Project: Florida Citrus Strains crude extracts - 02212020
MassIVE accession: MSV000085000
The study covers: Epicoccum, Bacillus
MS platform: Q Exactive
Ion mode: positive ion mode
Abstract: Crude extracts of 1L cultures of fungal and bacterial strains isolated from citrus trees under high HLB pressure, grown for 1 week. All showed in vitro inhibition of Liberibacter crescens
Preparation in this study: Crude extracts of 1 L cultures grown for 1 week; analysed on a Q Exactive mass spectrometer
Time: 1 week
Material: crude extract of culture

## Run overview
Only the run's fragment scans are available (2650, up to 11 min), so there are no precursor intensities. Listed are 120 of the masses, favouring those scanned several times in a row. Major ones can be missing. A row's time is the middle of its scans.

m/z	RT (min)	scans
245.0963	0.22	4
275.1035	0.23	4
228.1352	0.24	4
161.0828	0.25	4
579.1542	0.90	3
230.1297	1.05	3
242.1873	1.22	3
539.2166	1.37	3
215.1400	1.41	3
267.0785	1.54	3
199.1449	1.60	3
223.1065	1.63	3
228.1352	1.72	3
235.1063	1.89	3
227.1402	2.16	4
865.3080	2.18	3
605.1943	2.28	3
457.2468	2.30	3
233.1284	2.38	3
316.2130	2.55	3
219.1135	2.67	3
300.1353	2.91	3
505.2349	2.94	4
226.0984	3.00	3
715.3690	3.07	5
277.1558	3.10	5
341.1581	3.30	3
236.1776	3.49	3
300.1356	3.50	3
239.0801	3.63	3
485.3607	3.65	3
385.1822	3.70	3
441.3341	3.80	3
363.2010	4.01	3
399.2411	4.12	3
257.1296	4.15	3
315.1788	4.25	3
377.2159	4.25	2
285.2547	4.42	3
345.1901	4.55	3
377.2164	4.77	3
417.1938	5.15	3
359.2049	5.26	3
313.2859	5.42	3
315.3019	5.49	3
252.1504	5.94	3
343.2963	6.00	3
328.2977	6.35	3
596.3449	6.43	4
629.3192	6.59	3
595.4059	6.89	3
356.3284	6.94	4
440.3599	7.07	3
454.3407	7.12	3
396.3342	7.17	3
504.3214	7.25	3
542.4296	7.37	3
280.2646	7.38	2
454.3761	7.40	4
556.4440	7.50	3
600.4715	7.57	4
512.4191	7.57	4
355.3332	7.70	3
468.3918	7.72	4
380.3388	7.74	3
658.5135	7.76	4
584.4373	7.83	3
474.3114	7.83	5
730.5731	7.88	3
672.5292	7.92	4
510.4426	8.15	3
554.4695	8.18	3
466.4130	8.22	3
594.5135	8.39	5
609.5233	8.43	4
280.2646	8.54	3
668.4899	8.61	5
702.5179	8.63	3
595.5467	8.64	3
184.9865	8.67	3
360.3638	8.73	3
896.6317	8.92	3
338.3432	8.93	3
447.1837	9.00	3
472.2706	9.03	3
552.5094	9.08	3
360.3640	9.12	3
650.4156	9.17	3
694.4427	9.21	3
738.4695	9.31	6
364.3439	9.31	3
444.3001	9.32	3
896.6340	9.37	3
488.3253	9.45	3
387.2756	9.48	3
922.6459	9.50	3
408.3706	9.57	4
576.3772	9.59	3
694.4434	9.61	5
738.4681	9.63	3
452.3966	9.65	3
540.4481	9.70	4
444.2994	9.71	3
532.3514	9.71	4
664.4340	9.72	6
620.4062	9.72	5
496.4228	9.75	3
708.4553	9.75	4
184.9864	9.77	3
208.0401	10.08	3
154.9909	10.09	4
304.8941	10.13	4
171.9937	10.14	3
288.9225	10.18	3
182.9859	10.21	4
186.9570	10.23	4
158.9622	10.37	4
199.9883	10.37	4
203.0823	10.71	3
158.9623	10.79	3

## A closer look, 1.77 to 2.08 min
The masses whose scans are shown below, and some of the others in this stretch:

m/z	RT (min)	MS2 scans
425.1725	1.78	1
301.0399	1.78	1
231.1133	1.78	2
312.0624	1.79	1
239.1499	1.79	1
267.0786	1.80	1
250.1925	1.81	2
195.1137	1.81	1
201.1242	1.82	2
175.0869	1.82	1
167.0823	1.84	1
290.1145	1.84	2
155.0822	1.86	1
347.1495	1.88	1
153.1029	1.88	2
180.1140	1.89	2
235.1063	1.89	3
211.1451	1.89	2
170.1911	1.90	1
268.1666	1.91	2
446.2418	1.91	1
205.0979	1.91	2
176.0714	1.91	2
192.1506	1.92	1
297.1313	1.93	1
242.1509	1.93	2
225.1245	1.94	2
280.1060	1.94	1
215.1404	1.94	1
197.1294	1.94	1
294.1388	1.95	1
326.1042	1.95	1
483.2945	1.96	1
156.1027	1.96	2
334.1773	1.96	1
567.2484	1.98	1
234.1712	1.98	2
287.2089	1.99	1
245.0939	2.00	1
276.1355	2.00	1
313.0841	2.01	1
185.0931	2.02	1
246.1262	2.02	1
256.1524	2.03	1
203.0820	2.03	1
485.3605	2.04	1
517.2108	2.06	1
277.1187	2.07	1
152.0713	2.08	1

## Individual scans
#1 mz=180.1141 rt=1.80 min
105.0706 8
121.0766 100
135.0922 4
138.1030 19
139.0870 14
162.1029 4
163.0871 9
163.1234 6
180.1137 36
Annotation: C9H14N3O+; most likely C9H13N3O as [M+H]+. No structure assigned. Confidence 0.86.

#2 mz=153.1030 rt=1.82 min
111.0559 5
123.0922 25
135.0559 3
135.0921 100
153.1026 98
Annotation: Assigned ions: 135.0921 C8H11N2+, 123.0922 C7H11N2+. Ion formula C8H13N2O+; adduct and structure open. Confidence 0.97.

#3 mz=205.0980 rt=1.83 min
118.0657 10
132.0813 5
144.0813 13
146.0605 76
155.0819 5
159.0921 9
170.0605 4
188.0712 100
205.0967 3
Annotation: [M+H]+ of Tryptophan (C11H12N2O2); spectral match. NC(Cc1c[nH]c2ccccc12)C(=O)O Could also be O=C(O)CNCc1c[nH]c2ccccc12.

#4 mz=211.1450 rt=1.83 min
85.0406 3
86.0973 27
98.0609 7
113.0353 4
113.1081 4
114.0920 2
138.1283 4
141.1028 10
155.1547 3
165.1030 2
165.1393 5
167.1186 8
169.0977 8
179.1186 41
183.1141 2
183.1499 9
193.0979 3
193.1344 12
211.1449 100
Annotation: Assigned ions: 193.1344 C11H17N2O+, 183.1499 C10H19N2O+, 179.1186 C10H15N2O+, 167.1186 C9H15N2O+, 141.1028 C7H13N2O+, 86.0973 C5H12N+. Ion formula C11H19N2O2+; adduct and structure open. Confidence 1.00. Class: Carboxylic acids and derivatives.

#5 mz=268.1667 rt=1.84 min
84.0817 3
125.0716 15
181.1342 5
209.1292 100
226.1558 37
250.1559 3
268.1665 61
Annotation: C13H22N3O3+; most likely C13H21N3O3 as [M+H]+. No structure assigned. Confidence 0.95. Class: Carboxylic acids and derivatives.
Possible structures for C13H21N3O3 [M+H]+ (probability):
  CC(=O)NCCCCC1NC(=O)C2CCCN2C1=O (in silico) (21%)
  not listed (79%)

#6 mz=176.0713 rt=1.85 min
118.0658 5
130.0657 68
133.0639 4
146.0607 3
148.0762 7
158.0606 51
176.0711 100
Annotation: Fragments: 158.0606 C10H8NO+, 148.0762 C9H10NO+, 130.0657 C9H8N+. Ion formula C10H10NO2+; adduct and structure open. Confidence 1.00.

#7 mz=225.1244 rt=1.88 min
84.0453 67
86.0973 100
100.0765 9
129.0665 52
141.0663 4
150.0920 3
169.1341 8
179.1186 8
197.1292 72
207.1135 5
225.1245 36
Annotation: Ion formula C11H17N2O3+; adduct and structure open. Confidence 1.00. Class: Carboxylic acids and derivatives.

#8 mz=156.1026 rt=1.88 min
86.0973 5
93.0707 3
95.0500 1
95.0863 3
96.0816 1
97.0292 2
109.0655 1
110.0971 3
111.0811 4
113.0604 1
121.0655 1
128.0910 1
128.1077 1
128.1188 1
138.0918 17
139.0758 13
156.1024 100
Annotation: Ion formula C8H14NO2+; adduct and structure open. Confidence 1.00.

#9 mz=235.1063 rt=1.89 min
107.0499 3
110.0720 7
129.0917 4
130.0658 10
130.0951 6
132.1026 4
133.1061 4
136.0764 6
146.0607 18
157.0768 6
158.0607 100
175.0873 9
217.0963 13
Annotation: Ion formula C10H16N2NaO3+; adduct and structure open. This ion alone may not settle the call. Confidence 0.91.

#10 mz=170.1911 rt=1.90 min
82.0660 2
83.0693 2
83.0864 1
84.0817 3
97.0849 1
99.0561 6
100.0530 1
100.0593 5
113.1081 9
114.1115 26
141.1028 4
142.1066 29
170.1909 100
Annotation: Low-mass fragments fit 84.0817 C5H10N+.

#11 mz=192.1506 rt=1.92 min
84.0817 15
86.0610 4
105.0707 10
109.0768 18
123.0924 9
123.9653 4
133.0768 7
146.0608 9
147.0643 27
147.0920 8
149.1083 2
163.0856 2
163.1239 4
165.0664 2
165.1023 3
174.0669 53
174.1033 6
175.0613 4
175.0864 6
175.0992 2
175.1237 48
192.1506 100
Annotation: Losses from the precursor: NH3 to 175.1237, C2H7N to 147.0920, C3H9N to 133.0768. Ion formula probably C11H18N3+. The call may need more than this one scan. Confidence 0.80.

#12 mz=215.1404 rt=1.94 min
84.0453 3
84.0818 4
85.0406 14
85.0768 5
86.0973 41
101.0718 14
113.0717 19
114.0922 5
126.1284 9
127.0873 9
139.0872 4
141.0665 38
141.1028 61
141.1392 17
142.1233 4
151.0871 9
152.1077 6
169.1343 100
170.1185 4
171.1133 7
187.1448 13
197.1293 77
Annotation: Fragments: 197.1293 C10H17N2O2+, 169.1343 C9H17N2O+, 141.1028 C7H13N2O+. C10H19N2O3+; most likely C10H18N2O3 as [M+H]+. No structure assigned. Confidence 0.93.
Possible structures for C10H18N2O3 [M+H]+ (probability):
  CC(C)CC1NC(=O)C(C(C)O)NC1=O (19%)
  3-butan-2-yl-6-(1-hydroxyethyl)piperazine-2,5-dione, CCC(C)C1NC(=O)C(C(C)O)NC1=O (in silico) (5%)
  not listed (76%)

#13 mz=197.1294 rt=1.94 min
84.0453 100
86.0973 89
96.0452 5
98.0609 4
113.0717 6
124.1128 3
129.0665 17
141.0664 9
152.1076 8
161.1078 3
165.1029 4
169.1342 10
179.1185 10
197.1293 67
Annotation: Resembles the [M+H]+ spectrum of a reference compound (C=CC=CC(=O)NCCCCCN, m/z 183.1492); the precursor differs by +O -H2. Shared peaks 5, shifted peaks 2. So [M+H]+ of C10H16N2O2. Treat the relationship as a lead only.

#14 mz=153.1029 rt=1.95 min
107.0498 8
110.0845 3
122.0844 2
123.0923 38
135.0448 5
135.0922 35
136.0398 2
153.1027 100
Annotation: Fragment formulas: 135.0922 C8H11N2+, 123.0923 C7H11N2+, 107.0498 C7H7O+. C8H13N2O+; most likely C8H12N2O as [M+H]+. No structure assigned. Confidence 0.94.

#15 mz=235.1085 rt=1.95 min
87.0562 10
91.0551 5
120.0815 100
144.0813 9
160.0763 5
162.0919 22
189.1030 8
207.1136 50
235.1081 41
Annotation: Losses from the precursor: CO to 207.1136. Tentatively CYCLO(-PHE-SER), O=C1NC(Cc2ccccc2)C(=O)NC1CO or a related isomer (C12H14N2O3, [M+H]+). Confidence 0.62.

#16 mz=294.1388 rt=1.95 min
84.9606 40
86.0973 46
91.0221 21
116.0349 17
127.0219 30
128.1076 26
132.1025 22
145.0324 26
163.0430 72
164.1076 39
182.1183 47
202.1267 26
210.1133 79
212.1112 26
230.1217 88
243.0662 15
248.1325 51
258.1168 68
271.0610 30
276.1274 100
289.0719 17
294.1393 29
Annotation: Losses from the precursor: H2O to 276.1274, 2 H2O to 258.1168, CH2O2 to 248.1325, CH2O2 + H2O to 230.1217. Fragments: 276.1274 C12H22NO4S+, 230.1217 C11H20NO2S+. Ion formula probably C12H24NO5S+. Confidence 0.63.

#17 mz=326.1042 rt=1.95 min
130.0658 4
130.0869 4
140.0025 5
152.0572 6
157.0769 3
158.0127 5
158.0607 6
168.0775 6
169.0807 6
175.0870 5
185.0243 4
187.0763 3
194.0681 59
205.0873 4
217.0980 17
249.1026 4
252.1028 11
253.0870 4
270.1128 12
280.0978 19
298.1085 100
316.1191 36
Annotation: Losses from the precursor: CO to 298.1085, CH2O2 to 280.0978, C2H2O3 to 252.1028. Low-mass fragments fit 168.0775 C7H10N3O2+.

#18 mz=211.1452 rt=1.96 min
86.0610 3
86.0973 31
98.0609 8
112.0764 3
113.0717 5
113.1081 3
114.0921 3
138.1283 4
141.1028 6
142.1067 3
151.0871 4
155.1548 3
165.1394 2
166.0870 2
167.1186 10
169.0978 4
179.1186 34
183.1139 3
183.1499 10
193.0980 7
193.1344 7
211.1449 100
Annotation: Peaks explained: 183.1499 C10H19N2O+, 179.1186 C10H15N2O+, 86.0973 C5H12N+. Ion formula C11H19N2O2+; adduct and structure open. Confidence 1.00. Class: Carboxylic acids and derivatives.

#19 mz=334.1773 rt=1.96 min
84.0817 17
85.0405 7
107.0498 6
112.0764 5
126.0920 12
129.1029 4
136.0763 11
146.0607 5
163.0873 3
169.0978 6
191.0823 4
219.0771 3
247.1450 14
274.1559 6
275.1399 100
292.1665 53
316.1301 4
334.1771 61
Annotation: C17H24N3O4+; most likely C17H23N3O4 as [M+H]+. No structure assigned. Confidence 0.93. Class: Carboxylic acids and derivatives.

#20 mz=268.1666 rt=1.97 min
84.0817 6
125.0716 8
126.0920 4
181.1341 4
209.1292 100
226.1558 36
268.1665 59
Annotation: Ion formula C13H22N3O3+; adduct and structure open. Confidence 1.00. Class: Carboxylic acids and derivatives.

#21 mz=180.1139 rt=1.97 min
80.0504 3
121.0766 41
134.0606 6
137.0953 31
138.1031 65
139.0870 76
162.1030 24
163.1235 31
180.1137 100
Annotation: Peaks explained: 162.1030 C9H12N3+, 139.0870 C7H11N2O+, 138.1031 C7H12N3+, 121.0766 C7H9N2+. Ion formula C9H14N3O+; adduct and structure open. Confidence 0.99.

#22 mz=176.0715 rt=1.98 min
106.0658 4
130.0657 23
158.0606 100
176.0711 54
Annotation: Assigned ions: 158.0606 C10H8NO+, 130.0657 C9H8N+. C10H10NO2+; most likely C10H9NO2 as [M+H]+. No structure assigned. Confidence 0.93.

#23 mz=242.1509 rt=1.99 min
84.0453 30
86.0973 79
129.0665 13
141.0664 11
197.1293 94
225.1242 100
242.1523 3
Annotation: Ion formula C11H20N3O3+; adduct and structure open. Confidence 1.00. Class: Carboxylic acids and derivatives.

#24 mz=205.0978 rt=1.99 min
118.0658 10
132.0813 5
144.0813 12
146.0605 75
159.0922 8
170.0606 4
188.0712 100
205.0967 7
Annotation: The precursor loses H3N (ammonia) to 188.0712. Putatively Tryptophan (C11H12N2O2, [M+H]+): NC(Cc1c[nH]c2ccccc12)C(=O)O The isomer O=C(O)CNCc1c[nH]c2ccccc12 fits about as well.

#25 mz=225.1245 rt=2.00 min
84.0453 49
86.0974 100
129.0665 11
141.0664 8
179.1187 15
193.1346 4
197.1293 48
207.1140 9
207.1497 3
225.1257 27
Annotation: Fragment formulas: 86.0974 C5H12N+, 84.0453 C4H6NO+. Ion formula C11H17N2O3+; adduct and structure open. Confidence 1.00. Class: Carboxylic acids and derivatives.

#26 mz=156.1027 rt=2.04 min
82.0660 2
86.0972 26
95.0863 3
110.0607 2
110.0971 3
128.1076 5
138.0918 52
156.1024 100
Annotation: Fragments: 138.0918 C8H12NO+, 128.1076 C7H14NO+, 110.0971 C7H12N+, 86.0972 C5H12N+. Ion formula C8H14NO2+; adduct and structure open. Confidence 1.00.

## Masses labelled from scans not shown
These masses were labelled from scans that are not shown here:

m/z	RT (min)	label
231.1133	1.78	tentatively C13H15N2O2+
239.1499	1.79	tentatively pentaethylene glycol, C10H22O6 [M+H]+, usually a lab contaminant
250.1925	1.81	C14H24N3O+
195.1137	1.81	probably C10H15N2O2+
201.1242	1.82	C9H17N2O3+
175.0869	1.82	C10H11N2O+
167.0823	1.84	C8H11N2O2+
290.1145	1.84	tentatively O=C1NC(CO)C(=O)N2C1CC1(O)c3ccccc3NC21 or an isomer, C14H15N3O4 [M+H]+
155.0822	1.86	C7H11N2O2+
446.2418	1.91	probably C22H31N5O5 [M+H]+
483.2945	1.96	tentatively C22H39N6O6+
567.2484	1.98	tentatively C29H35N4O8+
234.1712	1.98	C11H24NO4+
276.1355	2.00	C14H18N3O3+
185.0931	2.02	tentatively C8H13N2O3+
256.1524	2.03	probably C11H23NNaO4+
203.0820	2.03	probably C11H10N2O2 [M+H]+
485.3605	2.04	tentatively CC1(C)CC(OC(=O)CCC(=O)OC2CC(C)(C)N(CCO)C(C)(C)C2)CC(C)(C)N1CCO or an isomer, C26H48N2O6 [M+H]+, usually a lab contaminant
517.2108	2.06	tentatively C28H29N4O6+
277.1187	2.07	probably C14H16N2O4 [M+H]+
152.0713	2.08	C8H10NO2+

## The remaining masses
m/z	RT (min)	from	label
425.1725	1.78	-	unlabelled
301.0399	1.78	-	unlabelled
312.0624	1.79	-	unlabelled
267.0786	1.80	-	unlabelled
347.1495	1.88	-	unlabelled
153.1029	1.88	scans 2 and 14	probably C8H12N2O [M+H]+
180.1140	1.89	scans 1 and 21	probably C9H13N3O [M+H]+
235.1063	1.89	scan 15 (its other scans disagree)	tentatively CYCLO(-PHE-SER) or an isomer, C12H14N2O3 [M+H]+
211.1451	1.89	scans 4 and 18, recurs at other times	C11H19N2O2+ (perhaps background, or a peak's tail)
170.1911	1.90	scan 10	unlabelled
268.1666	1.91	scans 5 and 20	probably C13H21N3O3 [M+H]+
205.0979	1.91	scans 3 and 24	putatively Tryptophan or an isomer, C11H12N2O2 [M+H]+
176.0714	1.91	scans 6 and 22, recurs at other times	probably C10H9NO2 [M+H]+ (perhaps background, or a peak's tail)
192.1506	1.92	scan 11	tentatively C11H18N3+
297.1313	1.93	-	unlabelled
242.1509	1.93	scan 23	C11H20N3O3+
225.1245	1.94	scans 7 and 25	C11H17N2O3+
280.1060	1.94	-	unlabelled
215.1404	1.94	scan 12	probably C10H18N2O3 [M+H]+
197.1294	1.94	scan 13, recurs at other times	probably C10H16N2O2 [M+H]+ (perhaps background, or a peak's tail)
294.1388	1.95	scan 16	tentatively C12H24NO5S+
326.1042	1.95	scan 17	unlabelled
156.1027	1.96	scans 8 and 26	C8H14NO2+
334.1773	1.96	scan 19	probably C17H23N3O4 [M+H]+
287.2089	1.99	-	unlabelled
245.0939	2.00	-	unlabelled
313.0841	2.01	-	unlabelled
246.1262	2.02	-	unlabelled